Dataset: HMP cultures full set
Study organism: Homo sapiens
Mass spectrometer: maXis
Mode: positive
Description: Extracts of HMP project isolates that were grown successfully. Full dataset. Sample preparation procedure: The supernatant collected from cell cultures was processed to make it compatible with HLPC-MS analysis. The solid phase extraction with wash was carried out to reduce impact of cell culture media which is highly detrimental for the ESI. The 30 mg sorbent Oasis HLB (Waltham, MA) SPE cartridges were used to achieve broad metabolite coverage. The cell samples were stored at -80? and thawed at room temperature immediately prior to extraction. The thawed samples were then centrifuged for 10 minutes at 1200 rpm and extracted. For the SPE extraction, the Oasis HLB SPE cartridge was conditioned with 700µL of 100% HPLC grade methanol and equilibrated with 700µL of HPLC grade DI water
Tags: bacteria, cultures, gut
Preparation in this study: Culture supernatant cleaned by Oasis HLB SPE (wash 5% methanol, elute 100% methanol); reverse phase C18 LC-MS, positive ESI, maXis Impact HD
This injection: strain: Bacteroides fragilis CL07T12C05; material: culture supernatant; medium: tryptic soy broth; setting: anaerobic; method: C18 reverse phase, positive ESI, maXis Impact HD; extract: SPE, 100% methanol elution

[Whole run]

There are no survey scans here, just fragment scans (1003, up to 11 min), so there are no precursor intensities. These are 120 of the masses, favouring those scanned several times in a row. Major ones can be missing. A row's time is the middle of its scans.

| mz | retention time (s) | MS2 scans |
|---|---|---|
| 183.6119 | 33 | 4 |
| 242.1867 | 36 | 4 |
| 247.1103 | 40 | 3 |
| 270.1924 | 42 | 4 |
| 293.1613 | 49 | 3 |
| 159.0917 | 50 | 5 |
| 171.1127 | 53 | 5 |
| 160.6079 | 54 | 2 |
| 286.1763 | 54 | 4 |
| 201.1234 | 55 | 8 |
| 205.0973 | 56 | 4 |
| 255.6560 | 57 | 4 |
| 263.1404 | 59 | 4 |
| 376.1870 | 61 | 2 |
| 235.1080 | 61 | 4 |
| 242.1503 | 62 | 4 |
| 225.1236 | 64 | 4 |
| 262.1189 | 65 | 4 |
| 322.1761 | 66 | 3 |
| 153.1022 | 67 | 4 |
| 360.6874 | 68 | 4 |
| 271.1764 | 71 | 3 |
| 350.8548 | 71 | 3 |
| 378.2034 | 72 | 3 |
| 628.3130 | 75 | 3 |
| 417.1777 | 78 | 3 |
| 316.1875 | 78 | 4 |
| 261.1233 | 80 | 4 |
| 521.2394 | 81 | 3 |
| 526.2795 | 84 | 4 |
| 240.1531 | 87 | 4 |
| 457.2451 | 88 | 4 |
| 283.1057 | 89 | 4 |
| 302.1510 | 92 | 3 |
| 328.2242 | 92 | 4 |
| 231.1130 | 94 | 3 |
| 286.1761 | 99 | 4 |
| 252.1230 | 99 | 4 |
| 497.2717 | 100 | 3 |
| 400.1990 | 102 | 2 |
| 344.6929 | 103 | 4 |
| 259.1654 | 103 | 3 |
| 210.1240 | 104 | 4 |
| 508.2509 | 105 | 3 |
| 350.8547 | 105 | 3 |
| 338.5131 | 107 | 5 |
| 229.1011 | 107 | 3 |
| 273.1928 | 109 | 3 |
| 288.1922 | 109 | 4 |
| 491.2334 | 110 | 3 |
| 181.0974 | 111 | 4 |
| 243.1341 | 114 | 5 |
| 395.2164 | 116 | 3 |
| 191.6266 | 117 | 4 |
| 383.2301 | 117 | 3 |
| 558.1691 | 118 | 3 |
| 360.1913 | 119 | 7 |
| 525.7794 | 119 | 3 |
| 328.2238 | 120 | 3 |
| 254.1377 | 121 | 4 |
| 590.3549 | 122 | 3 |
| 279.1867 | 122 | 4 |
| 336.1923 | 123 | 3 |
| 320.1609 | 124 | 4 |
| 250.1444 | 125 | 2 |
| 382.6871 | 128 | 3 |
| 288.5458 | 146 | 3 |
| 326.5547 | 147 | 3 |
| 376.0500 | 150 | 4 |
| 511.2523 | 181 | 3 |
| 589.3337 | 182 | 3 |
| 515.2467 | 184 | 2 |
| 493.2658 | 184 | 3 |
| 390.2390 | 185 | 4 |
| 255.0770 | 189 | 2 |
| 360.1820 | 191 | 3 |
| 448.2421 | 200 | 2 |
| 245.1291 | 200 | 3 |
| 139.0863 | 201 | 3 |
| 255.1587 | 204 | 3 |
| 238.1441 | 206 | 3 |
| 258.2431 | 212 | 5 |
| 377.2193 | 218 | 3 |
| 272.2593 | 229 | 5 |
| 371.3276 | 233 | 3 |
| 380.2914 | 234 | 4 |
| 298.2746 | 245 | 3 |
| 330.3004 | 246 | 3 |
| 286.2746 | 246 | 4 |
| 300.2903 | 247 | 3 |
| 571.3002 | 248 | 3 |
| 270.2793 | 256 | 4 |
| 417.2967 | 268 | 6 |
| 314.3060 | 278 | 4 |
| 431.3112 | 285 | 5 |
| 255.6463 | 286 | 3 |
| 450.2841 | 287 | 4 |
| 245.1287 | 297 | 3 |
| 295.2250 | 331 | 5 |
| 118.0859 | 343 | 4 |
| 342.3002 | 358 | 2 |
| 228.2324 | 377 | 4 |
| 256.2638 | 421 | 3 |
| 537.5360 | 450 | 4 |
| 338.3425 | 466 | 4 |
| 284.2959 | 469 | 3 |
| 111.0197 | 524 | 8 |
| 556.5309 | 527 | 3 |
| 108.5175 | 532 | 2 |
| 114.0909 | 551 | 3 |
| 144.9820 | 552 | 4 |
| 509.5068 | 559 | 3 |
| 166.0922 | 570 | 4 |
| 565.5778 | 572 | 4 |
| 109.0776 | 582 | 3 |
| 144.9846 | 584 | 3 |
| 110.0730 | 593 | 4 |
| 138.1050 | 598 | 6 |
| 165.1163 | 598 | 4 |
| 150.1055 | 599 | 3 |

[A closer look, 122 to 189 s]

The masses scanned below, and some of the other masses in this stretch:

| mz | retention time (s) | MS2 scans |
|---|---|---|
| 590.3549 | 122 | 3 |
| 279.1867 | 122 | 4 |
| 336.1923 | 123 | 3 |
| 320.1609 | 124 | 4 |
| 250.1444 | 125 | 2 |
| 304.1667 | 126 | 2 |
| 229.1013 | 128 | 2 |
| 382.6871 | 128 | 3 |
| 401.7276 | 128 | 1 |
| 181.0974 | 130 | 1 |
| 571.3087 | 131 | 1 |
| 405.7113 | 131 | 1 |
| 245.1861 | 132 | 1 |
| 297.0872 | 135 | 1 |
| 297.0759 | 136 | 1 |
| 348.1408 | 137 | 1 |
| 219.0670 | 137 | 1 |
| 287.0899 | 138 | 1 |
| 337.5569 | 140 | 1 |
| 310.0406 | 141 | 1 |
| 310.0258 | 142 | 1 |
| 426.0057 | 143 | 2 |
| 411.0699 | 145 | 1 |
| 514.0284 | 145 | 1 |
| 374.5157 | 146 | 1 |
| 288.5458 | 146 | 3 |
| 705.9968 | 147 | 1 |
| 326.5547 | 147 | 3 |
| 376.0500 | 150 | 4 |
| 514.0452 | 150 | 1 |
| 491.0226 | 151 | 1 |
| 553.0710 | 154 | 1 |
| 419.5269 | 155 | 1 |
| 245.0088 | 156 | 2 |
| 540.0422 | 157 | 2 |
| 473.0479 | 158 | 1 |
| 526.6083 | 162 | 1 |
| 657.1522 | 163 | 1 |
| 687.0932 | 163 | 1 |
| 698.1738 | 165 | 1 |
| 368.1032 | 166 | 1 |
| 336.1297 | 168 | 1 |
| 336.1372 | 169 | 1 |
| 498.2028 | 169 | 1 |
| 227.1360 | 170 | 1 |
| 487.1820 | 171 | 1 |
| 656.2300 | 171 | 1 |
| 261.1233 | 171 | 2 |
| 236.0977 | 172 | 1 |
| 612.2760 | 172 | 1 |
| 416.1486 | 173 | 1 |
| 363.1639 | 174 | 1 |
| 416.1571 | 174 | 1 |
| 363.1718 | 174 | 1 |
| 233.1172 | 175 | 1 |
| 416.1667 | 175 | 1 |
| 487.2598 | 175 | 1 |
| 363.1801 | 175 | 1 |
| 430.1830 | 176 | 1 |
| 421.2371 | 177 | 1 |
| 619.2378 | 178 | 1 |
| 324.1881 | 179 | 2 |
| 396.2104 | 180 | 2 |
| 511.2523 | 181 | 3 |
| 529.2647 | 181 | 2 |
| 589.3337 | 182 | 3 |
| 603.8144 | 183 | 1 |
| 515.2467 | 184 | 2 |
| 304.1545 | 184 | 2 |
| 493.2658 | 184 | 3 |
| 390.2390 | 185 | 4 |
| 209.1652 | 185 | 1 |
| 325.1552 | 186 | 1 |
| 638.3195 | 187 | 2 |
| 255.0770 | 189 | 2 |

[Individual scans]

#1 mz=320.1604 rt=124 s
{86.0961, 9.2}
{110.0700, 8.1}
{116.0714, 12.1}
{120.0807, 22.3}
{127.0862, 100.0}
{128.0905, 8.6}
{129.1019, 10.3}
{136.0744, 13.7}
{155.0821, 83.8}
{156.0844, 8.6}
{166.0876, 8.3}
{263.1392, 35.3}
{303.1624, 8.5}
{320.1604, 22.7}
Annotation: Likely formula C16H21N3O4 ([M+H]+, ion C16H22N3O4+).
Fragment ions:
- 86.0961 C5H12N+
- 110.0700 C5H8N3+
- 116.0714 C5H10NO2+
- 120.0807 C8H10N+
- 127.0862 C6H11N2O+
- 129.1019 C6H13N2O+
- 136.0744 C8H10NO+
- 155.0821 C7H11N2O2+
- 263.1392 C14H19N2O3+ (loss of C2H3NO)
- 320.1604 C16H22N3O4+ precursor
Candidates for C16H21N3O4 [M+H]+, with the chance of each:
- 0.09 Gly-Phe-Pro, NCC(=O)NC(Cc1ccccc1)C(=O)N1CCCC1C(=O)O
- 0.09 Gly-Pro-Phe, NCC(=O)N1CCCC1C(=O)NC(Cc1ccccc1)C(=O)O
- 0.82 other

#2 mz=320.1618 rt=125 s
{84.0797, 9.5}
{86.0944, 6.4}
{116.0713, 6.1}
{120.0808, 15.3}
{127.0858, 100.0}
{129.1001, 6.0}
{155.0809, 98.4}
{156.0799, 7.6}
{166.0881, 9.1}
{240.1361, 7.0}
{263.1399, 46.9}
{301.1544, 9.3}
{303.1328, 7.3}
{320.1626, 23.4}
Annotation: Likely Gly-Pro-Phe, NCC(=O)N1CCCC1C(=O)NC(Cc1ccccc1)C(=O)O or a close isomer (C16H21N3O4, [M+H]+). Likely class: Polypeptides.
Fragment ions:
- 84.0797 C5H10N+
- 116.0713 C5H10NO2+
- 120.0808 C8H10N+
- 127.0858 C6H11N2O+
- 155.0809 C7H11N2O2+
- 156.0799 C11H10N+
- 263.1399 C14H19N2O3+ (loss of C2H3NO)
- 303.1328 C16H19N2O4+ (loss of NH3)
- 320.1626 C16H22N3O4+ precursor

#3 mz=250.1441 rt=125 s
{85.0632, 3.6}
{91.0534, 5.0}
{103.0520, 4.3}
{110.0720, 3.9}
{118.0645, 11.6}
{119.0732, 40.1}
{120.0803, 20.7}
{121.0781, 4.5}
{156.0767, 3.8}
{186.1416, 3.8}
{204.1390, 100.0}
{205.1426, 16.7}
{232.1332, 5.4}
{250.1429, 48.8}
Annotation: Composition C14H20NO3+; not identified further. Likely class: Carboxylic acids and derivatives.
Fragment ions:
- 91.0534 C7H7+
- 118.0645 C8H8N+
- 119.0732 C8H9N+•
- 120.0803 C8H10N+
- 204.1390 C13H18NO+ (loss of CH2O2)
- 232.1332 C14H18NO2+ (loss of H2O)
- 250.1429 C14H20NO3+ precursor

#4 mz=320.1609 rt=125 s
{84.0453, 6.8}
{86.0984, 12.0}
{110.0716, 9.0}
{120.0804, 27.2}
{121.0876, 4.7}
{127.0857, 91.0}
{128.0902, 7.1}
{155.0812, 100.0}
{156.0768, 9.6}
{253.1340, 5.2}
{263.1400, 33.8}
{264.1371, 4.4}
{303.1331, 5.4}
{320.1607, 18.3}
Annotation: Likely Gly-Pro-Phe, NCC(=O)N1CCCC1C(=O)NC(Cc1ccccc1)C(=O)O or a close isomer (C16H21N3O4, [M+H]+). Likely class: Polypeptides.
Fragment ions:
- 84.0453 C4H6NO+
- 110.0716 C5H8N3+
- 120.0804 C8H10N+
- 127.0857 C6H11N2O+
- 155.0812 C7H11N2O2+
- 156.0768 C6H10N3O2+
- 263.1400 C14H19N2O3+ (loss of C2H3NO)
- 303.1331 C16H19N2O4+ (loss of NH3)
- 320.1607 C16H22N3O4+ precursor

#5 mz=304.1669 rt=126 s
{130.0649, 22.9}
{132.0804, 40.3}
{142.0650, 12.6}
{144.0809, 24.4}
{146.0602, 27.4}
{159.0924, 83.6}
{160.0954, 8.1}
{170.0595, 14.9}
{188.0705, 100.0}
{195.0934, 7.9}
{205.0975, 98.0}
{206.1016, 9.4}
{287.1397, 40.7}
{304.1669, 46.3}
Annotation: [M+H]+ of C16H21N3O3; a weak lead is tryptophylvaline, CC(C)C(NC(=O)C(N)Cc1c[nH]c2ccccc12)C(=O)O or something close to it. Likely class: Carboxylic acids and derivatives.
Fragment ions:
- 130.0649 C9H8N+
- 132.0804 C9H10N+
- 142.0650 C10H8N+
- 144.0809 C10H10N+
- 146.0602 C9H8NO+
- 159.0924 C10H11N2+
- 170.0595 C11H8NO+
- 188.0705 C11H10NO2+
- 205.0975 C11H13N2O2+ (loss of C5H9NO)
- 287.1397 C16H19N2O3+ (loss of NH3)
- 304.1669 C16H22N3O3+ precursor

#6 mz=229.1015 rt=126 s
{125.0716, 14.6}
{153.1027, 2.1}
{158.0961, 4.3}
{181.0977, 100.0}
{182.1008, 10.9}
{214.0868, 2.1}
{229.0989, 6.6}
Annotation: [M+H]+ of C10H16N2O2S; a weak lead is cyclo(methionylpropyl), CSCCC1NC(=O)C2CCCN2C1=O or something close to it.
Fragment ions:
- 125.0716 C6H9N2O+
- 181.0977 C9H13N2O2+ (loss of CH4S)
- 229.0989 C10H17N2O2S+ precursor

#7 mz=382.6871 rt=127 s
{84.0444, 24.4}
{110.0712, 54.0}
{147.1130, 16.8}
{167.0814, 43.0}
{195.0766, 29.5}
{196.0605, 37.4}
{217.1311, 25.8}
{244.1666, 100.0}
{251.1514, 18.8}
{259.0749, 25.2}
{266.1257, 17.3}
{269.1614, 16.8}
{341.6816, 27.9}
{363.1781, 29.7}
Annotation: Low-mass fragments fit 84.0444 C4H6NO+. No formula scored well. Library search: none.

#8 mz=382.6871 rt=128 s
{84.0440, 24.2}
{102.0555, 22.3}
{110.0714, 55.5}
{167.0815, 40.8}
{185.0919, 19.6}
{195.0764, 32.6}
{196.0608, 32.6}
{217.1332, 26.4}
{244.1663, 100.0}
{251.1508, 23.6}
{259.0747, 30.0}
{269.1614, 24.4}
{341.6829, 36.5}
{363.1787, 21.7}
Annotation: Low-mass fragments fit 102.0555 C4H8NO2+, 84.0440 C4H6NO+. No formula scored well. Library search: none.

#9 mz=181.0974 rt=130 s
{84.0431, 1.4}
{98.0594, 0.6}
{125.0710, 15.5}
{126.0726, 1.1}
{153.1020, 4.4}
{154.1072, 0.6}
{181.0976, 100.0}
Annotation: Composition C9H13N2O2+; not identified further. Possibly formed in the source.
Fragment ions:
- 84.0431 C4H6NO+ (loss of C5H7NO)
- 98.0594 C5H8NO+ (loss of C4H5NO)
- 125.0710 C6H9N2O+ (loss of C3H4O)
- 153.1020 C8H13N2O+ (loss of CO)
- 181.0976 C9H13N2O2+ precursor

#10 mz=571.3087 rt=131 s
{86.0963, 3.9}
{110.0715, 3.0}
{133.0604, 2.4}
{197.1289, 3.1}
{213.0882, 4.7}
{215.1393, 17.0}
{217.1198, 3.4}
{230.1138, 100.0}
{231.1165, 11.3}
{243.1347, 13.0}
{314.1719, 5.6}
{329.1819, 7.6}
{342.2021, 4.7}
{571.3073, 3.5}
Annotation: Likely formula C25H42N6O9 ([M+H]+, ion C25H43N6O9+). Likely class: Polypeptides.
Fragment ions:
- 215.1393 C10H19N2O3+
- 230.1138 C9H16N3O4+
- 342.2021 C16H28N3O5+
- 571.3073 C25H43N6O9+ precursor
Candidates for C25H42N6O9 [M+H]+, with the chance of each:
- 0.49 CCC(C)C(NC(=O)C(N)CCC(=O)O)C(=O)NC(C(=O)N1CCCC1C(=O)NC(CC(N)=O)C(=O)O)C(C)C
- 0.51 other

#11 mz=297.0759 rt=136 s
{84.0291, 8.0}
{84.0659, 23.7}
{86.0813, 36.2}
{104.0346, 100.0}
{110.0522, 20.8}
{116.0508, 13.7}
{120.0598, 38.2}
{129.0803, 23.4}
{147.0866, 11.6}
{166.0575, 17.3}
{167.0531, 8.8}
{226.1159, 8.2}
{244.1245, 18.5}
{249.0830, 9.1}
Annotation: Low-mass fragments fit 104.0346 C3H6NO3+. No formula scored well. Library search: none.

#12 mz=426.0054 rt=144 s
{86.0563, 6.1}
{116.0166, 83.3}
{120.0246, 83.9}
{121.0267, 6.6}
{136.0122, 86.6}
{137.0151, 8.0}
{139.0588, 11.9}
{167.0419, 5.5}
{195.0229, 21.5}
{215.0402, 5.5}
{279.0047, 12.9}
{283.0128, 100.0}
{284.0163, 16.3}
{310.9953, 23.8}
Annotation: Ranked ion formulas (unconfirmed): C15H12N3O8S2+, score 0.12. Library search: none.

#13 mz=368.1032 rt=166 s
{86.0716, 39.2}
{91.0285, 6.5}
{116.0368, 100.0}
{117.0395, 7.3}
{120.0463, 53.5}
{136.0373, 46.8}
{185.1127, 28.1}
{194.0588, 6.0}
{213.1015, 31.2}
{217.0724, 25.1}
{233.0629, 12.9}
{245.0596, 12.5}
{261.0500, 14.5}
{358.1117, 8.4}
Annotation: Low-mass fragments fit 91.0285 C5H3N2+. Ranked ion formulas (unconfirmed): C14H18N5O5S+, score 0.25. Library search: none.

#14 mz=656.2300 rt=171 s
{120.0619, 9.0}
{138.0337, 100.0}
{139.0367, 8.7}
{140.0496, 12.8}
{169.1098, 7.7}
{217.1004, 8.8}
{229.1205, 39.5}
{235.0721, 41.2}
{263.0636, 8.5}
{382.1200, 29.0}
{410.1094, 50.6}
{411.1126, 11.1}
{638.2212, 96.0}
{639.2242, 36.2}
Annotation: Formula C31H36F3NO11 ([M+H]+), rings plus double bonds: 13. No structure assigned.
Fragment ions:
- 120.0619 C5H8F2N+
- 235.0721 C14H10F3+
- 638.2212 C31H35F3NO10+ (loss of H2O)

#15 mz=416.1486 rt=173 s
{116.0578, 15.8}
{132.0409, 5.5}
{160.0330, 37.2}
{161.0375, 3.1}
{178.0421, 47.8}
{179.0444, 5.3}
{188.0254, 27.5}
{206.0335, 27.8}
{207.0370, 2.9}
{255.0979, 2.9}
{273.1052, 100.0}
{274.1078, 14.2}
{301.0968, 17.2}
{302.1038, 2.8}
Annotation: Ranked ion formulas (unconfirmed): C17H26N3O7S+, score 0.12. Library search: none.

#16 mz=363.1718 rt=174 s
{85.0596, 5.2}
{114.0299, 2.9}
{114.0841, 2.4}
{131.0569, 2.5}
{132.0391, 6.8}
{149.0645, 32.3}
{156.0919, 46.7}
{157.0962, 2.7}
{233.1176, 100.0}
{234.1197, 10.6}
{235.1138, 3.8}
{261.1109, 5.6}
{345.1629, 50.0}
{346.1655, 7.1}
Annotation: Ranked ion formulas (unconfirmed): C19H24FN2O4+, score 0.41. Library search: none.

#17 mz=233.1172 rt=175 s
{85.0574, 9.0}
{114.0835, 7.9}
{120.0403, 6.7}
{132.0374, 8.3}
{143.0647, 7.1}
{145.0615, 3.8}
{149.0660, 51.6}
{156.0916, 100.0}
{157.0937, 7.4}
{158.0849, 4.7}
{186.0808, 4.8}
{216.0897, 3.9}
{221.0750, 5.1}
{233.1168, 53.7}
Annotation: Tentative composition C14H17O3+. Much of the strong signal is not assigned to this ion.

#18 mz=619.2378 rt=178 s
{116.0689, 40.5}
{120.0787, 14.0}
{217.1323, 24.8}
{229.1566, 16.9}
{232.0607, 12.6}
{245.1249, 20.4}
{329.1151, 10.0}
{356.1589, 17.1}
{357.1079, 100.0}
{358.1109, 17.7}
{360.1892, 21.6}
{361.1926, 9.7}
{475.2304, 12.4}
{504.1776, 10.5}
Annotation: Likely formula C29H38N4O9S ([M+H]+, ion C29H39N4O9S+).
Fragment ions:
- 217.1323 C13H17N2O+
- 245.1249 C9H17N4O4+
- 356.1589 C19H22N3O4+
- 360.1892 C19H26N3O4+

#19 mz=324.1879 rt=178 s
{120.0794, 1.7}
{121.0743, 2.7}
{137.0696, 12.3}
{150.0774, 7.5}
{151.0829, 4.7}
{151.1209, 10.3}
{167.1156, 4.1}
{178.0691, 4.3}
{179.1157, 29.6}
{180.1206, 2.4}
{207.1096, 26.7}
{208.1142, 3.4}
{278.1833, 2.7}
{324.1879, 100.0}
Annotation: Tentative composition C14H27N3NaO4+. The call may need more than this one scan.
Fragment ions:
- 121.0743 C5H10N2Na+
- 137.0696 C7H9N2O+
- 150.0774 C8H10N2O+•
- 151.0829 C6H12N2NaO+
- 151.1209 C7H16N2Na+
- 167.1156 C7H16N2NaO+
- 179.1157 C8H16N2NaO+
- 207.1096 C9H16N2NaO2+
- 278.1833 C13H25N3NaO2+ (loss of CH2O2)
- 324.1879 C14H27N3NaO4+ precursor

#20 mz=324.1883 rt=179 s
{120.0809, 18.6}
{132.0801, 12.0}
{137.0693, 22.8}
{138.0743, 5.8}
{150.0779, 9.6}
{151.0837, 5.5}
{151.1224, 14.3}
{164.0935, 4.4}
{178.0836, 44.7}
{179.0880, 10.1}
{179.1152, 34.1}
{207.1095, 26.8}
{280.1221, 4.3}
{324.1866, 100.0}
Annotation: Low-mass fragments fit 151.1224 C9H15N2+, 120.0809 C8H10N+. No formula scored well. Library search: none.

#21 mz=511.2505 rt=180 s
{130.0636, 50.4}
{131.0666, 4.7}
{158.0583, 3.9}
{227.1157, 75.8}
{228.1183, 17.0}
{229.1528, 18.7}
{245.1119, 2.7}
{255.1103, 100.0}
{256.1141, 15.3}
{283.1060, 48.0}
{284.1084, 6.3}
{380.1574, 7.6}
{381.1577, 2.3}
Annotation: Likely formula C27H34N4O6 ([M+H]+, ion C27H35N4O6+).
Fragment ions:
- 227.1157 C14H15N2O+
- 229.1528 C11H21N2O3+
- 283.1060 C16H15N2O3+
- 380.1574 C21H22N3O4+

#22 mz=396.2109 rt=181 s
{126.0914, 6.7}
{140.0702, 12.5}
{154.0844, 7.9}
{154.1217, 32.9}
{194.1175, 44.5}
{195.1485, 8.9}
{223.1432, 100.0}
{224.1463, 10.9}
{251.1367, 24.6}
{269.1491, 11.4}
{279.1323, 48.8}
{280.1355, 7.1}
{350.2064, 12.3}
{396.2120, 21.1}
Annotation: Likely formula C19H29N3O6 ([M+H]+, ion C19H30N3O6+). Likely class: Carboxylic acids and derivatives.
Fragment ions:
- 126.0914 C7H12NO+
- 140.0702 C7H10NO2+
- 154.1217 C9H16NO+
- 194.1175 C11H16NO2+
- 195.1485 C11H19N2O+
- 223.1432 C12H19N2O2+
- 269.1491 C13H21N2O4+
- 279.1323 C14H19N2O4+
- 350.2064 C18H28N3O4+ (loss of CH2O2)
- 396.2120 C19H30N3O6+ precursor

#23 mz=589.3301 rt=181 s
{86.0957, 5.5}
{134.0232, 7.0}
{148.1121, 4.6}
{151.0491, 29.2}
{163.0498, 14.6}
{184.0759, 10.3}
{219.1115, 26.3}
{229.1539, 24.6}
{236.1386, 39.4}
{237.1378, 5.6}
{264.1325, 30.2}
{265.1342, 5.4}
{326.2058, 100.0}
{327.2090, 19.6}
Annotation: Likely formula C29H44N6O7 ([M+H]+, ion C29H45N6O7+).
Fragment ions:
- 86.0957 C5H12N+
- 134.0232 C7H4NO2+
- 148.1121 C10H14N+
- 151.0491 C7H7N2O2+
- 163.0498 C8H7N2O2+
- 184.0759 C12H10NO+
- 219.1115 C12H15N2O2+
- 229.1539 C11H21N2O3+
- 236.1386 C12H18N3O2+
- 237.1378 C16H17N2+
- 326.2058 C16H28N3O4+

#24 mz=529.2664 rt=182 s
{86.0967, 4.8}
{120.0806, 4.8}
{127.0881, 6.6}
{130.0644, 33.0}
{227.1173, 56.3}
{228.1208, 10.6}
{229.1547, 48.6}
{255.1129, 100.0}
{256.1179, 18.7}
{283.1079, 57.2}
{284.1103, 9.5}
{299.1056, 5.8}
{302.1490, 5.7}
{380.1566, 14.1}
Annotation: Tentative composition C27H37N4O7+. Another ion of the same compound would help confirm this.
Fragment ions:
- 86.0967 C5H12N+
- 120.0806 C8H10N+
- 130.0644 C9H8N+
- 227.1173 C14H15N2O+
- 229.1547 C11H21N2O3+
- 255.1129 C15H15N2O2+
- 283.1079 C16H15N2O3+
- 302.1490 C16H20N3O3+
- 380.1566 C18H24N2O7+•

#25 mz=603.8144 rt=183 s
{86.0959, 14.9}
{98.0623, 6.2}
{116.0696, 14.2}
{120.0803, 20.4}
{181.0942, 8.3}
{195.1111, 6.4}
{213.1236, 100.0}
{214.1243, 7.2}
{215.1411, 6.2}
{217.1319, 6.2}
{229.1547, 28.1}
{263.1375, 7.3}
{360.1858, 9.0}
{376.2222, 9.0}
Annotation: Low-mass fragments fit 120.0803 C8H10N+, 116.0696 C5H10NO2+, 86.0959 C5H12N+. No formula scored well. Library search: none.

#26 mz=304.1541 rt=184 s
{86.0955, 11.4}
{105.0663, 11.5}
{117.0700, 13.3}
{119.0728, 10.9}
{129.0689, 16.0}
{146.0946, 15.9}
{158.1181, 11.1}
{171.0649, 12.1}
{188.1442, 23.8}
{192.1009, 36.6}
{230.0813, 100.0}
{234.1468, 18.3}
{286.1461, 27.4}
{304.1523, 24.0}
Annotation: Likely formula C17H21NO4 ([M+H]+, ion C17H22NO4+).
Fragment ions:
- 86.0955 C5H12N+
- 117.0700 C9H9+
- 119.0728 C8H9N+•
- 129.0689 C10H9+
- 158.1181 C8H16NO2+
- 171.0649 C8H11O4+
- 188.1442 C13H18N+
- 192.1009 C11H14NO2+
- 230.0813 C13H12NO3+ (loss of C4H10O)
- 234.1468 C14H20NO2+ (loss of C3H2O2)
- 304.1523 C17H22NO4+ precursor

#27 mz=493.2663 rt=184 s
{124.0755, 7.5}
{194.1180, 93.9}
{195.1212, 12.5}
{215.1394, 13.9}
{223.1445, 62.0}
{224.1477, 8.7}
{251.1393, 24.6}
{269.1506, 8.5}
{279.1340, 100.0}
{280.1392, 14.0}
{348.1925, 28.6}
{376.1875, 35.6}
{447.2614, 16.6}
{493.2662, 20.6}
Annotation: Likely formula C24H36N4O7 ([M+H]+, ion C24H37N4O7+).
Fragment ions:
- 124.0755 C7H10NO+
- 194.1180 C11H16NO2+
- 215.1394 C10H19N2O3+
- 223.1445 C12H19N2O2+
- 251.1393 C13H19N2O3+
- 269.1506 C13H21N2O4+
- 279.1340 C14H19N2O4+
- 376.1875 C19H26N3O5+
- 447.2614 C23H35N4O5+ (loss of CH2O2)
- 493.2662 C24H37N4O7+ precursor

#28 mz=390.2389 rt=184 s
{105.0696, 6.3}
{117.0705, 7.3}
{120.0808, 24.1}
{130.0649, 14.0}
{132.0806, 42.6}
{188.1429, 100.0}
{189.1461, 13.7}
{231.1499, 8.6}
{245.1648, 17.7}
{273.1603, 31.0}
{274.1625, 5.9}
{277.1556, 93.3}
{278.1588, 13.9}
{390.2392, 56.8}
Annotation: Tentative composition C21H32N3O4+.
Fragment ions:
- 105.0696 C8H9+
- 117.0705 C9H9+
- 120.0808 C8H10N+
- 130.0649 C9H8N+
- 132.0806 C9H10N+
- 188.1429 C13H18N+
- 231.1499 C14H19N2O+
- 245.1648 C15H21N2O+
- 273.1603 C16H21N2O2+
- 277.1556 C15H21N2O3+
- 390.2392 C21H32N3O4+ precursor

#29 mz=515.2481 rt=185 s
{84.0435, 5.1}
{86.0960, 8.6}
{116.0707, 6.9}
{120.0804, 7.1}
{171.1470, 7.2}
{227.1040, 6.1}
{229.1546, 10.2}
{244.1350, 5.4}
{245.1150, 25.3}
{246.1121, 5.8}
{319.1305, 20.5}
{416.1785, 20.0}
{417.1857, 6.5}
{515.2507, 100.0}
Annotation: Comes out with scan 27, and the two masses fit one molecule, C24H36N4O7, as [M+H]+ there and [M+Na]+ here. That would make the ion C24H36N4NaO7+.
Fragment ions:
- 84.0435 C4H6NO+
- 86.0960 C5H12N+
- 116.0707 C5H10NO2+
- 120.0804 C8H10N+
- 246.1121 C14H16NO3+
- 417.1857 C21H30NaO7+ (loss of C3H6N4)
- 515.2507 C24H36N4NaO7+ precursor

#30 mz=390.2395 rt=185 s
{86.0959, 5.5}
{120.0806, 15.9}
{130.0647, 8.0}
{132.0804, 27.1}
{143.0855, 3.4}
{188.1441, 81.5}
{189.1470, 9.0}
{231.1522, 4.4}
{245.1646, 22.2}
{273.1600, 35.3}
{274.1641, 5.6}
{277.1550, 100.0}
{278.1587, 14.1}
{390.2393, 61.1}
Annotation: Tentative composition C21H32N3O4+.
Fragment ions:
- 86.0959 C5H12N+
- 120.0806 C8H10N+
- 130.0647 C9H8N+
- 132.0804 C9H10N+
- 188.1441 C13H18N+
- 245.1646 C15H21N2O+
- 273.1600 C16H21N2O2+
- 277.1550 C15H21N2O3+
- 390.2393 C21H32N3O4+ precursor

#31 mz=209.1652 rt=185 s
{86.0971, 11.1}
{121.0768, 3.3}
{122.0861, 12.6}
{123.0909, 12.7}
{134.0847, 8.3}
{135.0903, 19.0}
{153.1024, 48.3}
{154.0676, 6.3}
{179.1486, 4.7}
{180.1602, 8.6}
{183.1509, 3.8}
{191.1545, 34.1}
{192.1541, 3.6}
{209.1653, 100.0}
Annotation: Likely formula C12H20N2O ([M+H]+, ion C12H21N2O+).
Fragment ions:
- 86.0971 C5H12N+
- 121.0768 C7H9N2+ (loss of C5H12O)
- 123.0909 C7H11N2+ (loss of C5H10O)
- 134.0847 C8H10N2+•
- 135.0903 C8H11N2+ (loss of C4H10O)
- 153.1024 C8H13N2O+ (loss of C4H8)
- 191.1545 C12H19N2+ (loss of H2O)
- 209.1653 C12H21N2O+ precursor
Candidates for C12H20N2O [M+H]+, with the chance of each:
- 0.10 [4-[butyl(methyl)amino]-6-methyl-3-pyridinyl]methanol, CCCCN(C)c1cc(C)ncc1CO
- 0.09 Cc1cc(N(C)CC(C)C)c(CO)cn1
- 0.81 other

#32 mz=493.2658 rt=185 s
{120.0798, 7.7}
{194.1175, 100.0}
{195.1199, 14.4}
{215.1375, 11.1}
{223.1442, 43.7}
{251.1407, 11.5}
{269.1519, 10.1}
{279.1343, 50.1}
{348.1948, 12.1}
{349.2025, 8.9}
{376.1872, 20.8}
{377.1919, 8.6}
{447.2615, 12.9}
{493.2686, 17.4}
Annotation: Likely formula C24H36N4O7 ([M+H]+, ion C24H37N4O7+).
Fragment ions:
- 120.0798 C8H10N+
- 194.1175 C11H16NO2+
- 215.1375 C10H19N2O3+
- 223.1442 C12H19N2O2+
- 279.1343 C14H19N2O4+
- 348.1948 C23H26NO2+
- 376.1872 C19H26N3O5+
- 447.2615 C23H35N4O5+ (loss of CH2O2)
- 493.2686 C24H37N4O7+ precursor

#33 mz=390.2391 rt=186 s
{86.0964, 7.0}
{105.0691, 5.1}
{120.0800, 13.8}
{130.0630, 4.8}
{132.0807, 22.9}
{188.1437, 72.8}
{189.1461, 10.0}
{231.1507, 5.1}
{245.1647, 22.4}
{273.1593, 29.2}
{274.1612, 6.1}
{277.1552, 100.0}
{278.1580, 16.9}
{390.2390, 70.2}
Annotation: Tentative composition C21H32N3O4+.
Fragment ions:
- 86.0964 C5H12N+
- 105.0691 C8H9+
- 120.0800 C8H10N+
- 132.0807 C9H10N+
- 188.1437 C13H18N+
- 245.1647 C15H21N2O+
- 273.1593 C16H21N2O2+
- 277.1552 C15H21N2O3+
- 390.2390 C21H32N3O4+ precursor

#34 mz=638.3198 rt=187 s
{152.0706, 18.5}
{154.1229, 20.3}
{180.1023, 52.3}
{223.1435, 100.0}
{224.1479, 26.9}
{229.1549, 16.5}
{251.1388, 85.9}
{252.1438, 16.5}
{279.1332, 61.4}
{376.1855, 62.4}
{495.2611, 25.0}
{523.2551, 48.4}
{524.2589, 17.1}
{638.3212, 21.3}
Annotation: Likely formula C33H43N5O8 ([M+H]+, ion C33H44N5O8+).
Fragment ions:
- 152.0706 C8H10NO2+
- 154.1229 C9H16NO+
- 180.1023 C10H14NO2+
- 223.1435 C12H19N2O2+
- 229.1549 C11H21N2O3+
- 251.1388 C13H19N2O3+
- 279.1332 C14H19N2O4+
- 376.1855 C19H26N3O5+
- 523.2551 C28H35N4O6+
- 638.3212 C33H44N5O8+ precursor

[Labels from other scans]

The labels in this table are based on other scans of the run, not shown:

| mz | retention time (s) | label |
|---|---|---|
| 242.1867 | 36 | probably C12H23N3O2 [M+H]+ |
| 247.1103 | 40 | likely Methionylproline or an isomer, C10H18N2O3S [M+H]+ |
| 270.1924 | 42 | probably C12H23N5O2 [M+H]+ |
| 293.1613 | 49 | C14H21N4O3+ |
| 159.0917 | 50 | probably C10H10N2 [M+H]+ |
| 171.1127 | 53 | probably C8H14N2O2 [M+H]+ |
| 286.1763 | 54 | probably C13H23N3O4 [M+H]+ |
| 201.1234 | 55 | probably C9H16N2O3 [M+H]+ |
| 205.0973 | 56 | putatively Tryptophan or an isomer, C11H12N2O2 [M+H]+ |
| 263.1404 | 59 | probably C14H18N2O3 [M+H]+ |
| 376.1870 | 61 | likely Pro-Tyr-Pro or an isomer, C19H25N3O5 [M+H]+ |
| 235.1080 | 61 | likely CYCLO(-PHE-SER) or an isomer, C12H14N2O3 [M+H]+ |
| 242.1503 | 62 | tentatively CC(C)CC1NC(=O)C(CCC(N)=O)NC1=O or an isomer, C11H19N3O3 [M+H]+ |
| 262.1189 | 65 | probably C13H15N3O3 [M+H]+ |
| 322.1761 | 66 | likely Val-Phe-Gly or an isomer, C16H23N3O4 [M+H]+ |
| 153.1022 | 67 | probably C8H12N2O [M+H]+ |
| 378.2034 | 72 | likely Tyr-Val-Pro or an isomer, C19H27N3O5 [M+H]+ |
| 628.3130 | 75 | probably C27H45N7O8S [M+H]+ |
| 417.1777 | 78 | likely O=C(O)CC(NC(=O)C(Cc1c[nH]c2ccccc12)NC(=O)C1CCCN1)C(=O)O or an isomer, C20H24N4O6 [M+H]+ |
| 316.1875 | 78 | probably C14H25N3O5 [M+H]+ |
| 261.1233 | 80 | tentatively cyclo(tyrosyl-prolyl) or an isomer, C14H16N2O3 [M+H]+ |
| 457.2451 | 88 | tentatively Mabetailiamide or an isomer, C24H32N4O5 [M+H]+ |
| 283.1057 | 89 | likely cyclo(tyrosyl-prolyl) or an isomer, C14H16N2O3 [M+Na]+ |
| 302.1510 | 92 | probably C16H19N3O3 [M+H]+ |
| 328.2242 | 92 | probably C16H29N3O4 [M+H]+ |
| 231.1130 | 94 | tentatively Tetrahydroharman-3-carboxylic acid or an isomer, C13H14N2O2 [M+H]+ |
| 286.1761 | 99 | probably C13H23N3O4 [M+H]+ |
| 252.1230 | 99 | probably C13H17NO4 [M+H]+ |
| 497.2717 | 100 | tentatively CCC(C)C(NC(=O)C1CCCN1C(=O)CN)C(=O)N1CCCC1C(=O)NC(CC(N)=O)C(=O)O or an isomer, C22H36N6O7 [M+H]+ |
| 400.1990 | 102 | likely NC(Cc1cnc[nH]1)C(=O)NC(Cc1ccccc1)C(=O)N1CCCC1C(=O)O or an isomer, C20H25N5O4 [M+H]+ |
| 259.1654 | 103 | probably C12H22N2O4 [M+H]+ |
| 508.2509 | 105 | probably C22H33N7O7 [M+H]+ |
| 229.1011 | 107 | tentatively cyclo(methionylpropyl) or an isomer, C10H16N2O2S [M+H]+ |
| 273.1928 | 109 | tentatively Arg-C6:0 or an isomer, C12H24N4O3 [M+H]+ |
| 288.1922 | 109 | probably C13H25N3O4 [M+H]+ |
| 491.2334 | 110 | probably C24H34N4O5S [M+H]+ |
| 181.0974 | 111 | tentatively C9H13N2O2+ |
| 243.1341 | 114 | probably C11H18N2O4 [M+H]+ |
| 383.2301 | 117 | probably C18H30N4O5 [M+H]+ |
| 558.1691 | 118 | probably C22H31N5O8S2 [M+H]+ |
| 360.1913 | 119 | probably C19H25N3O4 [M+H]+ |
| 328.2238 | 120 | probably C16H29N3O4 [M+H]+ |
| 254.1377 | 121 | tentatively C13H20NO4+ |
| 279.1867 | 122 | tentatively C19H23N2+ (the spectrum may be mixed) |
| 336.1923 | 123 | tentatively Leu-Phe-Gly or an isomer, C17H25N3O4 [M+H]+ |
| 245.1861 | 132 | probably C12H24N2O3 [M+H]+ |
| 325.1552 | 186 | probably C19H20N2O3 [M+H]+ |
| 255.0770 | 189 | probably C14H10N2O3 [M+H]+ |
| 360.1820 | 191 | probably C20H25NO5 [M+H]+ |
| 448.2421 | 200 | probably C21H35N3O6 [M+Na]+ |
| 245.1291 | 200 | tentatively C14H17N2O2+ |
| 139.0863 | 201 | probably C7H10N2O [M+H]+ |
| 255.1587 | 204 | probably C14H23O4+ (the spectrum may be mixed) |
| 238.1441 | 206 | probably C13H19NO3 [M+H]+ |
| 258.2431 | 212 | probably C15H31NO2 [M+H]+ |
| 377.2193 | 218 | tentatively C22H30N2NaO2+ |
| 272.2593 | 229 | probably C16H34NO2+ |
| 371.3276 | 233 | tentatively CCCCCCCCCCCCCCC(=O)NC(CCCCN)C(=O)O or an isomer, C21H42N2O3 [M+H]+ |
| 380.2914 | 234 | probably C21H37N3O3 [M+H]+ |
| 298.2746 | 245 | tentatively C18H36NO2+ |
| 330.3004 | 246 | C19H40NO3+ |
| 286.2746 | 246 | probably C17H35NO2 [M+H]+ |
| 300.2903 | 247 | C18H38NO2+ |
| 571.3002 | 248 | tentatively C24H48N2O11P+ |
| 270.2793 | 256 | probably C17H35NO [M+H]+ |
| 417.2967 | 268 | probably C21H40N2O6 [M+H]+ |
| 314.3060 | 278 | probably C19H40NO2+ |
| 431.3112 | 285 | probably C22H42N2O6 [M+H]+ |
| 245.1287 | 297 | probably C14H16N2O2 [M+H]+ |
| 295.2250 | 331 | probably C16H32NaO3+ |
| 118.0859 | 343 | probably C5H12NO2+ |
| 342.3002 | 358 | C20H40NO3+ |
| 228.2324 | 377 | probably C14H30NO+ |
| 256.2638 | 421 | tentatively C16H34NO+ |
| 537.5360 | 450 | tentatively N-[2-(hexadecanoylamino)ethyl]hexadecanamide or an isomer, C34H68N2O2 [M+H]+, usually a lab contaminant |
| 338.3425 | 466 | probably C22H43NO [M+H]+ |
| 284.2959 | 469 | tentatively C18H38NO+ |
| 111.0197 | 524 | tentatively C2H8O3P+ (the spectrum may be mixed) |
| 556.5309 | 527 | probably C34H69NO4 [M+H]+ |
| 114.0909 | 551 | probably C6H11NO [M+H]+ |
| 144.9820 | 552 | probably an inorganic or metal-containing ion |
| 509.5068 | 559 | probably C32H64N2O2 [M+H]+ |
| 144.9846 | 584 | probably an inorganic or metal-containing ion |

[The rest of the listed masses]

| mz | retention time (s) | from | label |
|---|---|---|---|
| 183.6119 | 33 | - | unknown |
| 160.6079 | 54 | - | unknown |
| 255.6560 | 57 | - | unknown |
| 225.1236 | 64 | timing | probably [M+H-NH3]+ of the molecule that gives 242.1503 (tentatively CC(C)CC1NC(=O)C(CCC(N)=O)NC1=O or an isomer) |
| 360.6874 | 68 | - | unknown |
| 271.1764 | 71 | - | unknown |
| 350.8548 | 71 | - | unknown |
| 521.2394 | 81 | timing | probably [2M+H]+ of the molecule that gives 261.1233 (tentatively cyclo(tyrosyl-prolyl) or an isomer) |
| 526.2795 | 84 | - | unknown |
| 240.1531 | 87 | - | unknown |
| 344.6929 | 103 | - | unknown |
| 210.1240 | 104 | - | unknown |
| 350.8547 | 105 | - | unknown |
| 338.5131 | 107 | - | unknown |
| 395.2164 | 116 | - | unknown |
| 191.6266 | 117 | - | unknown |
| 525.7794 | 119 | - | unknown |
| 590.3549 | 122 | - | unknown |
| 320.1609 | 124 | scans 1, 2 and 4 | likely Gly-Pro-Phe or an isomer, C16H21N3O4 [M+H]+ |
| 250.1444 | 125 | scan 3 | C14H20NO3+ |
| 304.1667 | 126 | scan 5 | tentatively tryptophylvaline or an isomer, C16H21N3O3 [M+H]+ |
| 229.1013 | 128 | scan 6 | tentatively cyclo(methionylpropyl) or an isomer, C10H16N2O2S [M+H]+ |
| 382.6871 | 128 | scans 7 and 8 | unknown |
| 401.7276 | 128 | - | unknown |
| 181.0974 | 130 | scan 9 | C9H13N2O2+ |
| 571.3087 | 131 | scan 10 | probably C25H42N6O9 [M+H]+ |
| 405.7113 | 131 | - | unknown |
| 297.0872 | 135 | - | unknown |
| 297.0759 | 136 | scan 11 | unknown |
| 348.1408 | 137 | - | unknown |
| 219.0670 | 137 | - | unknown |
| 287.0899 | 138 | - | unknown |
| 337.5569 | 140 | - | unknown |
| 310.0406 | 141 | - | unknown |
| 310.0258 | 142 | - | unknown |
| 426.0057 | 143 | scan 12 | unknown |
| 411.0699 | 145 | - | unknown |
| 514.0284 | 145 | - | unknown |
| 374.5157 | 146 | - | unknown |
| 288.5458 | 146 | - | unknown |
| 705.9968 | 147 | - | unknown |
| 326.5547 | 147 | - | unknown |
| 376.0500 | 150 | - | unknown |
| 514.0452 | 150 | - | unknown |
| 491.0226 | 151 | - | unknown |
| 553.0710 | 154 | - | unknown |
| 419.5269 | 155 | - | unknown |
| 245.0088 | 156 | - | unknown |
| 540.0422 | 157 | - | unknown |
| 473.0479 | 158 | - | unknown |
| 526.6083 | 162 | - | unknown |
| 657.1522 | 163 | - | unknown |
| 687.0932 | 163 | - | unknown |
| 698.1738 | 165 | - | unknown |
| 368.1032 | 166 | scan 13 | unknown |
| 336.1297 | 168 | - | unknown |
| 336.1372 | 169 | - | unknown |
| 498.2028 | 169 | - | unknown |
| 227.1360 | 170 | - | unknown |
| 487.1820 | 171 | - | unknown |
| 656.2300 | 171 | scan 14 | probably C31H36F3NO11 [M+H]+ |
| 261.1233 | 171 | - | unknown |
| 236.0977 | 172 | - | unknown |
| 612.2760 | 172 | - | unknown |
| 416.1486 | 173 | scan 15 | unknown |
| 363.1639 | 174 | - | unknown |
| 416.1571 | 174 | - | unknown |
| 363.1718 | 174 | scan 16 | unknown |
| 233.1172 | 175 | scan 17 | tentatively C14H17O3+ (the spectrum may be mixed) |
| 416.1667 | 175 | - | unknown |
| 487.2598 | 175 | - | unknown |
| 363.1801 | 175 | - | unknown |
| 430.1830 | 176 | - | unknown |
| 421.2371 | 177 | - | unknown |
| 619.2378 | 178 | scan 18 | probably C29H38N4O9S [M+H]+ |
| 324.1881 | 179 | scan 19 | tentatively C14H27N3NaO4+ |
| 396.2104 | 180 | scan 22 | probably C19H29N3O6 [M+H]+ |
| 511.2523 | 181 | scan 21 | probably C27H34N4O6 [M+H]+ |
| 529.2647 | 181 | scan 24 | tentatively C27H37N4O7+ |
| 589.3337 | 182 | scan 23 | probably C29H44N6O7 [M+H]+ |
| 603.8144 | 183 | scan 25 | unknown |
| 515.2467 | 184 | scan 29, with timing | probably [M+Na]+ of the molecule that gives 493.2658 (C24H36N4O7) |
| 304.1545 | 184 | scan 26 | probably C17H21NO4 [M+H]+ |
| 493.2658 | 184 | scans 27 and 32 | probably C24H36N4O7 [M+H]+ |
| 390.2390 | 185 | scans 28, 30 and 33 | tentatively C21H32N3O4+ |
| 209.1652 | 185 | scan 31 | probably C12H20N2O [M+H]+ |
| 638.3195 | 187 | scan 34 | probably C33H43N5O8 [M+H]+ |
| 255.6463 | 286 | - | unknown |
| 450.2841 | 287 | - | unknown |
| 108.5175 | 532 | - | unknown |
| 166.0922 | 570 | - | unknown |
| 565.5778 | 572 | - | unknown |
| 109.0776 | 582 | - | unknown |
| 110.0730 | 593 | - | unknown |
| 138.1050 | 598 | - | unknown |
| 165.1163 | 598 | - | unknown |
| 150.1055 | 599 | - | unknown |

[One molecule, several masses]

- At 62 s, 2 masses probably come from one molecule, tentatively CC(C)CC1NC(=O)C(CCC(N)=O)NC1=O or an isomer (C11H19N3O3): 242.1503 [M+H]+ and 225.1236 [M+H-NH3]+.
- At 80 s, 2 masses probably come from one molecule, tentatively cyclo(tyrosyl-prolyl) or an isomer (C14H16N2O3): 261.1233 [M+H]+ and 521.2394 [2M+H]+.
- At 184 s, 2 masses probably come from one molecule, C24H36N4O7: 493.2658 [M+H]+ and 515.2467 [M+Na]+.